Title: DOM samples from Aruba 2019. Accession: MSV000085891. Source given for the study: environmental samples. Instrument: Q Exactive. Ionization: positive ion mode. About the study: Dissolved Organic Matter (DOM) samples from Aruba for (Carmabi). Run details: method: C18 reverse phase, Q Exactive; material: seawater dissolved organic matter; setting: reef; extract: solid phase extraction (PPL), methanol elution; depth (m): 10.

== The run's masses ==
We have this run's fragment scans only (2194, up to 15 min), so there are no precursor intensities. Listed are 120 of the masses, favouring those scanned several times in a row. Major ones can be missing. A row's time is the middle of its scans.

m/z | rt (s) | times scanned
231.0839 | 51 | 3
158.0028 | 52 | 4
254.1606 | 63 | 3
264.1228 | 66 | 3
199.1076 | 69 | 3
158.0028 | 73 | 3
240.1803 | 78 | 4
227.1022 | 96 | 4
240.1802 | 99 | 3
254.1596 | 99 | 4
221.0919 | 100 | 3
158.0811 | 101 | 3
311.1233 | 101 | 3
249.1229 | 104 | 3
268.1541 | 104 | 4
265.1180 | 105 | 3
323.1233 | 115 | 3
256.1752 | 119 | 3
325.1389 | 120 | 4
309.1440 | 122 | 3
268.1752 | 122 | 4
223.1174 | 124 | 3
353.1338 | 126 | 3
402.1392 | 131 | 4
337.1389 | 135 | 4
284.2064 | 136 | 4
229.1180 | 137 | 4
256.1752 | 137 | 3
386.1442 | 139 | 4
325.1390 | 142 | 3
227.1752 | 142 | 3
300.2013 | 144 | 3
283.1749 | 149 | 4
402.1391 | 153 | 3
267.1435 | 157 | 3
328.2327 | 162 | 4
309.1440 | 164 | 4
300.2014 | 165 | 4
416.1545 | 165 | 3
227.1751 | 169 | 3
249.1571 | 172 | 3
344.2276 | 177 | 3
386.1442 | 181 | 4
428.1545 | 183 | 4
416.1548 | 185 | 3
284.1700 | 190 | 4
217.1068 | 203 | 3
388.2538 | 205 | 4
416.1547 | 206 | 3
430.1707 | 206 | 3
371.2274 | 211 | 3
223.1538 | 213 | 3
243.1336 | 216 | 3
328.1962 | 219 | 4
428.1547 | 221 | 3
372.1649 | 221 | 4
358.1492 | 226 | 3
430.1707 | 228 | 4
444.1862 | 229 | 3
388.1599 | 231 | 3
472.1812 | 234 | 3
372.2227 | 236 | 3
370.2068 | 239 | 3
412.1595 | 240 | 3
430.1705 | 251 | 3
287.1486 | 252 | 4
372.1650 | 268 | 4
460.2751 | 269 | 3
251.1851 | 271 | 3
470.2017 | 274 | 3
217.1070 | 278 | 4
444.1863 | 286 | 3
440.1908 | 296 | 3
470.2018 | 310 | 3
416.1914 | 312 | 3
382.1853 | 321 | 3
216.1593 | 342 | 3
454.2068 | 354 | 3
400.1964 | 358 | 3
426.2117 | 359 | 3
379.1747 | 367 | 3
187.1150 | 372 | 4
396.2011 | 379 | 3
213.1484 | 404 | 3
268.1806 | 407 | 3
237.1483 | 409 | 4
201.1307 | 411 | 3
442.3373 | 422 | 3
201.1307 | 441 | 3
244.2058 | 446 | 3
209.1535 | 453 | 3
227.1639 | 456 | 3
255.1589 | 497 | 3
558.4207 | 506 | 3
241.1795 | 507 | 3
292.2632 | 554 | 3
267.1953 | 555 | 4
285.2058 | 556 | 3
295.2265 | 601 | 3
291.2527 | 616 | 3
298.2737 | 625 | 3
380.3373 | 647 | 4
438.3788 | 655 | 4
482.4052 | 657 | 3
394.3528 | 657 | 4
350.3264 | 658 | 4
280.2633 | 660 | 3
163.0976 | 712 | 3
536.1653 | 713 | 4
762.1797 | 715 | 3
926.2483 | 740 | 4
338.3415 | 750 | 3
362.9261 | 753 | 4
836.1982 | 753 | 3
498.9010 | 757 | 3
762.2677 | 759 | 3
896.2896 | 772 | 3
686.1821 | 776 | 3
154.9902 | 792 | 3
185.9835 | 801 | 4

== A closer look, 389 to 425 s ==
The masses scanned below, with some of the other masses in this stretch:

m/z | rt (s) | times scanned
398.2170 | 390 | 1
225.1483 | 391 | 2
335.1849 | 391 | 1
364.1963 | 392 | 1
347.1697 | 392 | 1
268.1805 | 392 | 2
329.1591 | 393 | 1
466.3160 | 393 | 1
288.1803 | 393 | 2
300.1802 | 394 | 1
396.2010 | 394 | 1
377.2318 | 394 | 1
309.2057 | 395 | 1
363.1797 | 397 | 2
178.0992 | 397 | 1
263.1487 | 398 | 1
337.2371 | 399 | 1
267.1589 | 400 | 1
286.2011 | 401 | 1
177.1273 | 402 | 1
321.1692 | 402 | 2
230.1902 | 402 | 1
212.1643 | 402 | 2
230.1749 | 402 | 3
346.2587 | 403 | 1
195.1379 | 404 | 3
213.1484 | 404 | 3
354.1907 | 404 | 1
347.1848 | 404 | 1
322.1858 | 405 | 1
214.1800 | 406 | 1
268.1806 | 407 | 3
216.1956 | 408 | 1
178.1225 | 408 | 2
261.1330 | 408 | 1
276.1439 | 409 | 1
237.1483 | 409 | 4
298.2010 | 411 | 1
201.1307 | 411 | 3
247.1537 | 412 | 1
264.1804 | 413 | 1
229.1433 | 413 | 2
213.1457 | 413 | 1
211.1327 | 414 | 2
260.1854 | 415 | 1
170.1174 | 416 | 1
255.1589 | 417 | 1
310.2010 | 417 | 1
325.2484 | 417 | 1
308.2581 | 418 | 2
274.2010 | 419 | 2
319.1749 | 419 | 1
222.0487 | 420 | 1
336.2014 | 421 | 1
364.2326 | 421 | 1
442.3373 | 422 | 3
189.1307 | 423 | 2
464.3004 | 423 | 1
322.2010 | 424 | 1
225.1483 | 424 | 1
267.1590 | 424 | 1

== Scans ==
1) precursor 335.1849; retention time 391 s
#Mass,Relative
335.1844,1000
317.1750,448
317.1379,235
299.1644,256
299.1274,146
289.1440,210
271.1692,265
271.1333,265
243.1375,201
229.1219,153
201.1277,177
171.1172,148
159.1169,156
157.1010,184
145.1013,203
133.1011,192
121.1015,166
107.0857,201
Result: Ion formula C19H27O5+; adduct and structure open. (p = 1.00).
Peak assignments: 107.0857: C8H11+; 121.1015: C9H13+; 133.1011: C10H13+; 145.1013: C11H13+; 157.1010: C12H13+; 159.1169: C12H15+; 171.1172: C13H15+; 201.1277: C14H17O+; 229.1219: C15H17O2+; 243.1375: C16H19O2+; 271.1333: C17H19O3+; 271.1692: C18H23O2+; 289.1440: C17H21O4+; 299.1644: C19H23O3+; 317.1750: C19H25O4+; 335.1844: C19H27O5+ (precursor)

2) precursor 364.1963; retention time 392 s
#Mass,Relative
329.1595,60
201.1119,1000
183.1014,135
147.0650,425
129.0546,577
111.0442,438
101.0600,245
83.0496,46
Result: Tentatively 6-[4-(5-carboxypentanoyloxy)butoxy]-6-oxohexanoic acid, O=C(O)CCCCC(=O)OCCCCOC(=O)CCCCC(=O)O (C16H26O8, [M+NH4]+). (p = 0.63).
Peak assignments: 83.0496: C5H7O+; 101.0600: C5H9O2+; 111.0442: C6H7O2+; 129.0546: C6H9O3+; 147.0650: C6H11O4+; 183.1014: C10H15O3+; 201.1119: C10H17O4+; 329.1595: C16H25O7+
Chance of each structure for C16H26O8 [M+NH4]+: 6-[4-(5-carboxypentanoyloxy)butoxy]-6-oxohexanoic acid, O=C(O)CCCCC(=O)OCCCCOC(=O)CCCCC(=O)O, p=63%; 6-[3-(5-carboxypentanoyloxy)butoxy]-6-oxohexanoic acid, CC(CCOC(=O)CCCCC(=O)O)OC(=O)CCCCC(=O)O, p=15%; other, p=22%

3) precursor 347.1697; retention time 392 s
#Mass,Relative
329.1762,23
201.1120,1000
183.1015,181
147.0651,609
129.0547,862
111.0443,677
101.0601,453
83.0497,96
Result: Elutes with scan 2, and the two masses fit one molecule, C16H26O8, as [M+NH4]+ there and [M+H]+ here. So this ion is probably C16H27O8+.
Peak assignments: 83.0497: C5H7O+; 101.0601: C5H9O2+; 111.0443: C6H7O2+; 129.0547: C6H9O3+; 147.0651: C6H11O4+; 183.1015: C10H15O3+; 201.1120: C10H17O4+
Chance of each structure for C16H26O8 [M+H]+: 6-[4-(5-carboxypentanoyloxy)butoxy]-6-oxohexanoic acid, O=C(O)CCCCC(=O)OCCCCOC(=O)CCCCC(=O)O, p=46%; 6-[3-(5-carboxypentanoyloxy)butoxy]-6-oxohexanoic acid, CC(CCOC(=O)CCCCC(=O)O)OC(=O)CCCCC(=O)O, p=15%; CC(COC(=O)CCCCC(=O)O)COC(=O)CCCCC(=O)O, p=5%; other, p=34%

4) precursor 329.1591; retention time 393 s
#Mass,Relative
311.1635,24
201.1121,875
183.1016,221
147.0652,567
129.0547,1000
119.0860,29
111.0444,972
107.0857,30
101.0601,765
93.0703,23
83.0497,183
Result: Comes out with scan 2, and the two masses fit one molecule, C16H26O8, as [M+NH4]+ there and [M+H-H2O]+ here. That would make the ion C16H25O7+.
Peak assignments: 83.0497: C5H7O+; 101.0601: C5H9O2+; 111.0444: C6H7O2+; 129.0547: C6H9O3+; 147.0652: C6H11O4+; 183.1016: C10H15O3+; 201.1121: C10H17O4+
Chance of each structure for C16H26O8 [M+H-H2O]+: 6-[4-(5-carboxypentanoyloxy)butoxy]-6-oxohexanoic acid, O=C(O)CCCCC(=O)OCCCCOC(=O)CCCCC(=O)O, p=31%; 6-[3-(5-carboxypentanoyloxy)butoxy]-6-oxohexanoic acid, CC(CCOC(=O)CCCCC(=O)O)OC(=O)CCCCC(=O)O, p=12%; CC(COC(=O)CCCCC(=O)O)COC(=O)CCCCC(=O)O, p=12%; other, p=45%

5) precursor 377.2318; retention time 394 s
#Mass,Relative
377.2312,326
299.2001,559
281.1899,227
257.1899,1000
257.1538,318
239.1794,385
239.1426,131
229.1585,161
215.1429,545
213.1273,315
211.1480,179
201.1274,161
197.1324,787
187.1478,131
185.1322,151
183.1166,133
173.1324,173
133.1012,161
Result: C22H33O5+; most likely C22H32O5 as [M+H]+. No structure assigned. (p = 0.94).
Peak assignments: 133.1012: C10H13+; 173.1324: C13H17+; 183.1166: C14H15+; 185.1322: C14H17+; 187.1478: C14H19+; 197.1324: C15H17+; 201.1274: C14H17O+; 211.1480: C16H19+; 213.1273: C15H17O+; 215.1429: C15H19O+; 229.1585: C16H21O+; 239.1794: C18H23+; 257.1538: C17H21O2+; 257.1899: C18H25O+; 281.1899: C20H25O+; 377.2312: C22H33O5+ (precursor)

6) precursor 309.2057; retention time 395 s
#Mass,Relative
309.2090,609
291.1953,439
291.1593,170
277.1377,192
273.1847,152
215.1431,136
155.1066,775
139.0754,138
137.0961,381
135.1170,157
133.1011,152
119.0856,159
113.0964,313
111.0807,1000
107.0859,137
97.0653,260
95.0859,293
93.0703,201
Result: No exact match. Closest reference: 6,7-bis(hydroxymethyl)-4,9a-dimethyl-2,7,8,9-tetrahydro-1H-benzo[7]annulen-3-one, CC1=C2C=C(CO)C(CO)CCC2(C)CCC1=O ([M+H]+ 251.1642), shifted by +58.0419 (+C3H6O). That gives C18H28O4 ([M+H]+). The formula is firmer than the structure.
Peak assignments: 93.0703: C7H9+; 95.0859: C7H11+; 97.0653: C6H9O+; 107.0859: C8H11+; 111.0807: C7H11O+; 119.0856: C9H11+; 133.1011: C10H13+; 137.0961: C9H13O+; 155.1066: C9H15O2+; 215.1431: C15H19O+; 273.1847: C18H25O2+; 291.1953: C18H27O3+; 309.2090: C18H29O4+ (precursor)

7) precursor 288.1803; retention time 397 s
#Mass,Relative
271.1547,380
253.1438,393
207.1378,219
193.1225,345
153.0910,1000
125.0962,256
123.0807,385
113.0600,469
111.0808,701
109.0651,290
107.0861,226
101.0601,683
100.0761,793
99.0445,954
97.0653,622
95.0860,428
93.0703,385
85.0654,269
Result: Ion formula C14H26NO5+; adduct and structure open. (p = 0.96).
Peak assignments: 85.0654: C5H9O+; 93.0703: C7H9+; 95.0860: C7H11+; 97.0653: C6H9O+; 99.0445: C5H7O2+; 101.0601: C5H9O2+; 107.0861: C8H11+; 109.0651: C7H9O+; 111.0808: C7H11O+; 113.0600: C6H9O2+; 123.0807: C8H11O+; 125.0962: C8H13O+; 153.0910: C9H13O2+; 193.1225: C12H17O2+; 207.1378: C13H19O2+; 253.1438: C14H21O4+; 271.1547: C14H23O5+

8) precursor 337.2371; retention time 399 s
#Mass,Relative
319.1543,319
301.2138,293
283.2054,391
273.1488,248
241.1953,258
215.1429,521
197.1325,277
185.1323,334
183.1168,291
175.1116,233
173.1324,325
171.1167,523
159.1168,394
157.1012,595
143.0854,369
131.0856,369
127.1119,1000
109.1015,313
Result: Ion formula C20H33O4+; adduct and structure open. (p = 1.00).
Peak assignments: 109.1015: C8H13+; 127.1119: C8H15O+; 131.0856: C10H11+; 143.0854: C11H11+; 157.1012: C12H13+; 159.1168: C12H15+; 171.1167: C13H15+; 173.1324: C13H17+; 175.1116: C12H15O+; 183.1168: C14H15+; 185.1323: C14H17+; 241.1953: C18H25+; 283.2054: C20H27O+

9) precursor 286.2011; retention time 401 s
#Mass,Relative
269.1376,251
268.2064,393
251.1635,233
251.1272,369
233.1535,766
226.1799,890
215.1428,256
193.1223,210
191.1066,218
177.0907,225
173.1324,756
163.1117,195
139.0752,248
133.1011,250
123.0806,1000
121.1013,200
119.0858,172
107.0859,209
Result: Ion formula C15H28NO4+; adduct and structure open. (p = 1.00).
Peak assignments: 107.0859: C8H11+; 119.0858: C9H11+; 121.1013: C9H13+; 123.0806: C8H11O+; 133.1011: C10H13+; 139.0752: C8H11O2+; 173.1324: C13H17+; 191.1066: C12H15O2+; 193.1223: C12H17O2+; 215.1428: C15H19O+; 226.1799: C13H24NO2+; 233.1535: C15H21O2+

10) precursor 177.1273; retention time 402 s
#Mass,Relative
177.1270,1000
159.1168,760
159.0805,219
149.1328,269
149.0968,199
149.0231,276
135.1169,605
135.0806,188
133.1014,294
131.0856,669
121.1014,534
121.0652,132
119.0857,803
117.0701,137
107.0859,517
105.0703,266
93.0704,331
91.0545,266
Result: Ion formula C12H17O+; adduct and structure open. (p = 1.00).
Peak assignments: 91.0545: C7H7+; 93.0704: C7H9+; 105.0703: C8H9+; 107.0859: C8H11+; 117.0701: C9H9+; 119.0857: C9H11+; 121.0652: C8H9O+; 121.1014: C9H13+; 131.0856: C10H11+; 133.1014: C10H13+; 135.0806: C9H11O+; 135.1169: C10H15+; 149.0968: C10H13O+; 149.1328: C11H17+; 159.1168: C12H15+; 177.1270: C12H17O+ (precursor)

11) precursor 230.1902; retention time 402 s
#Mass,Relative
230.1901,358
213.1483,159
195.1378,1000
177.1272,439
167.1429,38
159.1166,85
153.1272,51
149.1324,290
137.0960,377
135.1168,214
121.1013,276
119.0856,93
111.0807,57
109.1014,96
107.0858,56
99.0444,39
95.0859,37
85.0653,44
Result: Small ions: 159.1166 C12H15+, 149.1324 C11H17+, 135.1168 C10H15+, 121.1013 C9H13+, 119.0856 C9H11+, 109.1014 C8H13+, 107.0858 C8H11+.

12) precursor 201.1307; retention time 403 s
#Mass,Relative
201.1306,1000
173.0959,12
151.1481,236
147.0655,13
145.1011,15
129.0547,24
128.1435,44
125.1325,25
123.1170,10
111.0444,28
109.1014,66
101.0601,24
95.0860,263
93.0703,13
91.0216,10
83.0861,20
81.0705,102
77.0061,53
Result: Ion formula C11H21OS+; adduct and structure open. (p = 0.95).
Peak assignments: 77.0061: C2H5OS+; 81.0705: C6H9+; 83.0861: C6H11+; 93.0703: C7H9+; 95.0860: C7H11+; 109.1014: C8H13+; 125.1325: C9H17+; 151.1481: C11H19+; 201.1306: C11H21OS+ (precursor)

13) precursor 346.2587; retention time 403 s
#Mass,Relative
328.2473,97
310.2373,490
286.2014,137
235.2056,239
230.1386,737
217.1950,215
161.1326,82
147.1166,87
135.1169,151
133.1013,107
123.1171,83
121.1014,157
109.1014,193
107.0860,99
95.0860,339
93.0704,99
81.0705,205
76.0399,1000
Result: C18H36NO5+; most likely C18H35NO5 as [M+H]+. No structure assigned. (p = 0.96).
Peak assignments: 76.0399: C2H6NO2+; 81.0705: C6H9+; 93.0704: C7H9+; 95.0860: C7H11+; 107.0860: C8H11+; 109.1014: C8H13+; 121.1014: C9H13+; 123.1171: C9H15+; 133.1013: C10H13+; 135.1169: C10H15+; 147.1166: C11H15+; 161.1326: C12H17+; 217.1950: C16H25+; 230.1386: C11H20NO4+; 235.2056: C16H27O+; 286.2014: C15H28NO4+; 310.2373: C18H32NO3+

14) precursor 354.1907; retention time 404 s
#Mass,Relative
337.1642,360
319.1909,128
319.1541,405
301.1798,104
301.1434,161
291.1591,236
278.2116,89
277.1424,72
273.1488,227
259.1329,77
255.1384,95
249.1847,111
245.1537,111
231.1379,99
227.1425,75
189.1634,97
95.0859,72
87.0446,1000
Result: C18H28NO6+; most likely C18H24O6 as [M+NH4]+. No structure assigned. (p = 0.95).
Peak assignments: 87.0446: C4H7O2+; 95.0859: C7H11+; 189.1634: C14H21+; 227.1425: C16H19O+; 231.1379: C15H19O2+; 245.1537: C16H21O2+; 249.1847: C16H25O2+; 255.1384: C17H19O2+; 259.1329: C16H19O3+; 273.1488: C17H21O3+; 291.1591: C17H23O4+; 301.1434: C18H21O4+; 319.1541: C18H23O5+; 337.1642: C18H25O6+

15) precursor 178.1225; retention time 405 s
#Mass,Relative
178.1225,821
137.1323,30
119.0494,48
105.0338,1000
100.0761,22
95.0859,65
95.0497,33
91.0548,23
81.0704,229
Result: Ion formula C11H16NO+; adduct and structure open. (p = 1.00).
Peak assignments: 81.0704: C6H9+; 95.0859: C7H11+; 105.0338: C7H5O+; 119.0494: C8H7O+; 178.1225: C11H16NO+ (precursor)

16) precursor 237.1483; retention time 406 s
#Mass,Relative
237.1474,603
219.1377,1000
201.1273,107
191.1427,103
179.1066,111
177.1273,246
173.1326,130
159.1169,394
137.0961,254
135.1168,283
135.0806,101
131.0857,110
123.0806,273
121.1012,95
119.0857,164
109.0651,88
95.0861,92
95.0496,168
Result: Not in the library, but it fragments like a known compound (CC1=C(CCC(C)CC(=O)O)C2(C)CCCC(C)(C)C2C(=O)C1) offset by -84.0939 = -C6H12. That gives C14H20O3 ([M+H]+). Treat the relationship as a lead only.
Peak assignments: 95.0496: C6H7O+; 95.0861: C7H11+; 109.0651: C7H9O+; 119.0857: C9H11+; 121.1012: C9H13+; 123.0806: C8H11O+; 131.0857: C10H11+; 135.0806: C9H11O+; 135.1168: C10H15+; 137.0961: C9H13O+; 159.1169: C12H15+; 173.1326: C13H17+; 177.1273: C12H17O+; 179.1066: C11H15O2+; 191.1427: C13H19O+; 201.1273: C14H17O+; 219.1377: C14H19O2+; 237.1474: C14H21O3+ (precursor)

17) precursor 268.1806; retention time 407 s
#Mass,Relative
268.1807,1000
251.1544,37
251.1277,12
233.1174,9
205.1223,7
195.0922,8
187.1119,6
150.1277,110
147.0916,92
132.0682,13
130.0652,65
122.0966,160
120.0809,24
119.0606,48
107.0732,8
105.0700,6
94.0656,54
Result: C17H22N3+; most likely C17H21N3 as [M+H]+. No structure assigned. (p = 0.99).
Peak assignments: 94.0656: C6H8N+; 119.0606: C7H7N2+; 120.0809: C8H10N+; 122.0966: C8H12N+; 130.0652: C9H8N+; 147.0916: C9H11N2+; 150.1277: C10H16N+; 195.0922: C13H11N2+; 251.1544: C17H19N2+; 268.1807: C17H22N3+ (precursor)
Chance of each structure for C17H21N3 [M+H]+: 1,2-bis(2-ethylphenyl)guanidine, CCc1ccccc1N=C(N)Nc1ccccc1CC, p=19%; other, p=81%

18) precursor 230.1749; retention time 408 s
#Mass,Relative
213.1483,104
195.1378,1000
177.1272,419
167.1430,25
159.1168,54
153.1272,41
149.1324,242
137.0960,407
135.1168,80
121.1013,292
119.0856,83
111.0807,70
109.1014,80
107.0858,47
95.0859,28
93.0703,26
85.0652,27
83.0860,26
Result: C12H24NO3+; most likely C12H20O3 as [M+NH4]+. No structure assigned. (p = 0.97).
Peak assignments: 107.0858: C8H11+; 109.1014: C8H13+; 111.0807: C7H11O+; 119.0856: C9H11+; 121.1013: C9H13+; 135.1168: C10H15+; 137.0960: C9H13O+; 149.1324: C11H17+; 153.1272: C10H17O+; 159.1168: C12H15+; 177.1272: C12H17O+; 195.1378: C12H19O2+; 213.1483: C12H21O3+

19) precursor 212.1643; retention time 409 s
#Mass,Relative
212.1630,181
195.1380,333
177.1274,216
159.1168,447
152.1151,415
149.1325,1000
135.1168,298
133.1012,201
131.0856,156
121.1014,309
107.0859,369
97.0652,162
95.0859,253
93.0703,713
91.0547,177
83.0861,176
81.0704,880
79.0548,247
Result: Ion formula C12H22NO2+; adduct and structure open. (p = 1.00).
Peak assignments: 79.0548: C6H7+; 81.0704: C6H9+; 83.0861: C6H11+; 91.0547: C7H7+; 93.0703: C7H9+; 95.0859: C7H11+; 97.0652: C6H9O+; 107.0859: C8H11+; 121.1014: C9H13+; 131.0856: C10H11+; 133.1012: C10H13+; 135.1168: C10H15+; 149.1325: C11H17+; 159.1168: C12H15+; 177.1274: C12H17O+; 195.1380: C12H19O2+; 212.1630: C12H22NO2+ (precursor)

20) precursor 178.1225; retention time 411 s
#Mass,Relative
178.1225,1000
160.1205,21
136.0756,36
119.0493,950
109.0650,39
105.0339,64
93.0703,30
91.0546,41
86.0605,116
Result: C11H16NO+; most likely C11H15NO as [M+H]+. No structure assigned. (p = 0.99). Likely class: Benzene and substituted derivatives.
Peak assignments: 86.0605: C4H8NO+; 91.0546: C7H7+; 105.0339: C7H5O+; 109.0650: C7H9O+; 119.0493: C8H7O+; 178.1225: C11H16NO+ (precursor)

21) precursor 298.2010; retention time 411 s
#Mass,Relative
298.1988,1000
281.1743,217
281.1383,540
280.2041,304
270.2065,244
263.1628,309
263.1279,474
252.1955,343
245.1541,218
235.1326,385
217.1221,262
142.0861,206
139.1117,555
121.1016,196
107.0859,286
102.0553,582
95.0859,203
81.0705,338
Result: Mass differences fit NH3 to 281.1743, CO to 270.2065, CH2O2 to 252.1955. Small ions: 142.0861 C7H12NO2+, 139.1117 C9H15O+, 121.1016 C9H13+, 107.0859 C8H11+, 102.0553 C4H8NO2+, 95.0859 C7H11+.

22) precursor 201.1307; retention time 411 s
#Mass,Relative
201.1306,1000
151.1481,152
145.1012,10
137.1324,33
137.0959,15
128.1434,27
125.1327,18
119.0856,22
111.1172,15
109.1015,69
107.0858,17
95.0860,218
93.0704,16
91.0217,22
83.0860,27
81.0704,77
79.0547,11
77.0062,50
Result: Ion formula C11H21OS+; adduct and structure open. (p = 0.99).
Peak assignments: 77.0062: C2H5OS+; 79.0547: C6H7+; 81.0704: C6H9+; 83.0860: C6H11+; 91.0217: C3H7OS+; 93.0704: C7H9+; 95.0860: C7H11+; 107.0858: C8H11+; 109.1015: C8H13+; 111.1172: C8H15+; 119.0856: C9H11+; 125.1327: C9H17+; 137.0959: C9H13O+; 137.1324: C10H17+; 151.1481: C11H19+; 201.1306: C11H21OS+ (precursor)

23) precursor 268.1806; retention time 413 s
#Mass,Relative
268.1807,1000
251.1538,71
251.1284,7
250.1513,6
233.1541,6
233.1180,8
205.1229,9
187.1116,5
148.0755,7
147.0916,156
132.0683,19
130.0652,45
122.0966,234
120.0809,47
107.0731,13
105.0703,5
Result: C17H22N3+; most likely C17H21N3 as [M+H]+. No structure assigned. (p = 0.99).
Peak assignments: 120.0809: C8H10N+; 122.0966: C8H12N+; 130.0652: C9H8N+; 147.0916: C9H11N2+; 251.1538: C17H19N2+; 268.1807: C17H22N3+ (precursor)

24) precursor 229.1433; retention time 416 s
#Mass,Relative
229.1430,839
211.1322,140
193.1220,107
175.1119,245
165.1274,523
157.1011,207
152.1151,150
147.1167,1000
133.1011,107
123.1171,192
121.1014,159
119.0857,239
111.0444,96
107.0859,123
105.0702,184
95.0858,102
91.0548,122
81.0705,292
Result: Level 3: C12H20O4 | [M+H]+ | FA 12:2;O2 or isomer. The places of the oxygens and of any double bond are not determined.
Peak assignments: 81.0705: C6H9+; 91.0548: C7H7+; 95.0858: C7H11+; 105.0702: C8H9+; 107.0859: C8H11+; 119.0857: C9H11+; 121.1014: C9H13+; 123.1171: C9H15+; 133.1011: C10H13+; 147.1167: C11H15+; 157.1011: C12H13+; 165.1274: C11H17O+; 175.1119: C12H15O+; 193.1220: C12H17O2+; 229.1430: C12H21O4+ (precursor)

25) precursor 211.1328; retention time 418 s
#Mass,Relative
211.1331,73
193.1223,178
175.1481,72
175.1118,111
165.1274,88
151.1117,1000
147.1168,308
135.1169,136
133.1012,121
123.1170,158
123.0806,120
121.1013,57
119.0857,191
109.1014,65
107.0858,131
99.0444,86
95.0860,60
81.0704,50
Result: Comes out with scan 24, and the two masses fit one molecule, C12H20O4, as [M+H]+ there and [M+H-H2O]+ here. That would make the ion C12H19O3+.
Peak assignments: 81.0704: C6H9+; 95.0860: C7H11+; 99.0444: C5H7O2+; 107.0858: C8H11+; 109.1014: C8H13+; 119.0857: C9H11+; 121.1013: C9H13+; 123.0806: C8H11O+; 123.1170: C9H15+; 133.1012: C10H13+; 135.1169: C10H15+; 147.1168: C11H15+; 151.1117: C10H15O+; 165.1274: C11H17O+; 175.1118: C12H15O+; 193.1223: C12H17O2+; 211.1331: C12H19O3+ (precursor)

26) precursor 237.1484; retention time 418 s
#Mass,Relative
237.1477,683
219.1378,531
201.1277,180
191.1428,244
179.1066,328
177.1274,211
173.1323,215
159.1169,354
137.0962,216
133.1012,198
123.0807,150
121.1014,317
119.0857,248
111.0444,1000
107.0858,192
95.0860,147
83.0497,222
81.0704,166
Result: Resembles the [M+H]+ spectrum of 7-methylidene-10-oxo-4-propan-2-ylundec-5-enoic acid (C=C(C=CC(CCC(=O)O)C(C)C)CCC(C)=O, m/z 253.1798); the precursor differs by -CH4. Formula C14H20O3, [M+H]+. The formula is firmer than the structure.
Peak assignments: 81.0704: C6H9+; 95.0860: C7H11+; 107.0858: C8H11+; 111.0444: C6H7O2+; 119.0857: C9H11+; 121.1014: C9H13+; 123.0807: C8H11O+; 133.1012: C10H13+; 137.0962: C9H13O+; 159.1169: C12H15+; 173.1323: C13H17+; 177.1274: C12H17O+; 179.1066: C11H15O2+; 201.1277: C14H17O+; 219.1378: C14H19O2+; 237.1477: C14H21O3+ (precursor)

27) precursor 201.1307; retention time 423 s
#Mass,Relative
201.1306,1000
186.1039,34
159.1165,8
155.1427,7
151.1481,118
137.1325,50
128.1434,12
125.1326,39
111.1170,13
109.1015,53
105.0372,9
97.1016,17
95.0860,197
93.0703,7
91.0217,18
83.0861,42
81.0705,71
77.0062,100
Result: Ion formula C11H21OS+; adduct and structure open. (p = 0.99).
Peak assignments: 77.0062: C2H5OS+; 81.0705: C6H9+; 83.0861: C6H11+; 91.0217: C3H7OS+; 95.0860: C7H11+; 97.1016: C7H13+; 105.0372: C4H9OS+; 109.1015: C8H13+; 111.1170: C8H15+; 125.1326: C9H17+; 137.1325: C10H17+; 151.1481: C11H19+; 201.1306: C11H21OS+ (precursor)

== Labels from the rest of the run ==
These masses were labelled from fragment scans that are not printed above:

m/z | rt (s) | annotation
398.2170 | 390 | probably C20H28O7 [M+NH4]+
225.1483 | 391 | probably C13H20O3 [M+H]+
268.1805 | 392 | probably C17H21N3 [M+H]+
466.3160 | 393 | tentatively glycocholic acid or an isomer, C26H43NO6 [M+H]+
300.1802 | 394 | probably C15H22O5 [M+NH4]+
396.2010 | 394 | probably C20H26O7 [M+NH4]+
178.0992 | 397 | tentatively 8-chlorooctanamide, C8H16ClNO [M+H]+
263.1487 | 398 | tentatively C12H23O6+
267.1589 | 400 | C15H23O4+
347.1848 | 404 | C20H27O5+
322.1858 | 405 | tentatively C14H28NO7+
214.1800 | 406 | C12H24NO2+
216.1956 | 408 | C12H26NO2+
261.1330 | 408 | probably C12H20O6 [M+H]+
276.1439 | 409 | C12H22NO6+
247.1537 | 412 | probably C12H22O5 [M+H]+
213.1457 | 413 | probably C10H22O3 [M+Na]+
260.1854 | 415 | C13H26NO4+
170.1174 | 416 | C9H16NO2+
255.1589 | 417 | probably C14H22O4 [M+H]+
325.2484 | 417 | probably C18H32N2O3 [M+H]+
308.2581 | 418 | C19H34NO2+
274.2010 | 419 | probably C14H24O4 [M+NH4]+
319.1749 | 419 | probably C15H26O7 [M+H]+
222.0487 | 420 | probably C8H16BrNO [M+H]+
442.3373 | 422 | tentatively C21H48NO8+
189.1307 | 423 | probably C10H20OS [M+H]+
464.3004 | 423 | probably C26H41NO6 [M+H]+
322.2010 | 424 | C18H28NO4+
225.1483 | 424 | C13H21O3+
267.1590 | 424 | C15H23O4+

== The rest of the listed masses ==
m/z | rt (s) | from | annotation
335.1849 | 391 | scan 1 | C19H27O5+
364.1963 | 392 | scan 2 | tentatively 6-[4-(5-carboxypentanoyloxy)butoxy]-6-oxohexanoic acid, C16H26O8 [M+NH4]+, usually a lab contaminant
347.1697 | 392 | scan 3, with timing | probably [M+H]+ of the molecule that gives 364.1963 (C16H26O8), usually a lab contaminant
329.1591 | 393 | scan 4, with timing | probably [M+H-H2O]+ of the molecule that gives 364.1963 (C16H26O8), usually a lab contaminant
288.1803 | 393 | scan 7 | C14H26NO5+
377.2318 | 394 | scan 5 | probably C22H32O5 [M+H]+
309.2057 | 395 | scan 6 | probably C18H28O4 [M+H]+
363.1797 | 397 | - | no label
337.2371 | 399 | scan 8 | C20H33O4+
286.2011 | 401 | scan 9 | C15H28NO4+
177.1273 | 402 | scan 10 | C12H17O+
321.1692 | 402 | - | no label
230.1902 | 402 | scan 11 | no label
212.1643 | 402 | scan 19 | C12H22NO2+
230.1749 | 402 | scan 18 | probably C12H20O3 [M+NH4]+
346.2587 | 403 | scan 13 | probably C18H35NO5 [M+H]+
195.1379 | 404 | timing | probably [M+H-H2O]+ of the molecule that gives 230.1749 (C12H20O3)
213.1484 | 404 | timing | probably [M+H]+ of the molecule that gives 230.1749 (C12H20O3)
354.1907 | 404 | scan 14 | probably C18H24O6 [M+NH4]+
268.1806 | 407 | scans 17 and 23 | probably C17H21N3 [M+H]+
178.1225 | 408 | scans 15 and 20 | probably C11H15NO [M+H]+
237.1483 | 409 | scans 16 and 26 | probably C14H20O3 [M+H]+
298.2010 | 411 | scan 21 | no label
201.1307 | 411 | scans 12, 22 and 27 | C11H21OS+
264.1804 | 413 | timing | probably [M+NH4]+ of the molecule that gives 247.1537 (C12H22O5)
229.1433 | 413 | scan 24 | tentatively FA 12:2;O2 or an isomer, C12H20O4 [M+H]+
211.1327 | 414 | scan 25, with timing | probably [M+H-H2O]+ of the molecule that gives 229.1433 (tentatively FA 12:2;O2 or an isomer)
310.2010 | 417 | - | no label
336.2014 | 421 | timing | probably [M+NH4]+ of the molecule that gives 319.1749 (C15H26O7)
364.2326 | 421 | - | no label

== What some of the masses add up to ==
- At 392 s, 3 masses probably come from one molecule, tentatively 6-[4-(5-carboxypentanoyloxy)butoxy]-6-oxohexanoic acid (C16H26O8), usually a lab contaminant: 364.1963 [M+NH4]+, 347.1697 [M+H]+ and 329.1591 [M+H-H2O]+.
- At 402 s, 3 masses probably come from one molecule, C12H20O3: 230.1749 [M+NH4]+, 213.1484 [M+H]+ and 195.1379 [M+H-H2O]+.
- At 412 s, 2 masses probably come from one molecule, C12H22O5: 247.1537 [M+H]+ and 264.1804 [M+NH4]+.
- At 413 s, 2 masses probably come from one molecule, tentatively FA 12:2;O2 or an isomer (C12H20O4): 229.1433 [M+H]+ and 211.1327 [M+H-H2O]+.
- At 419 s, 2 masses probably come from one molecule, C15H26O7: 319.1749 [M+H]+ and 336.2014 [M+NH4]+.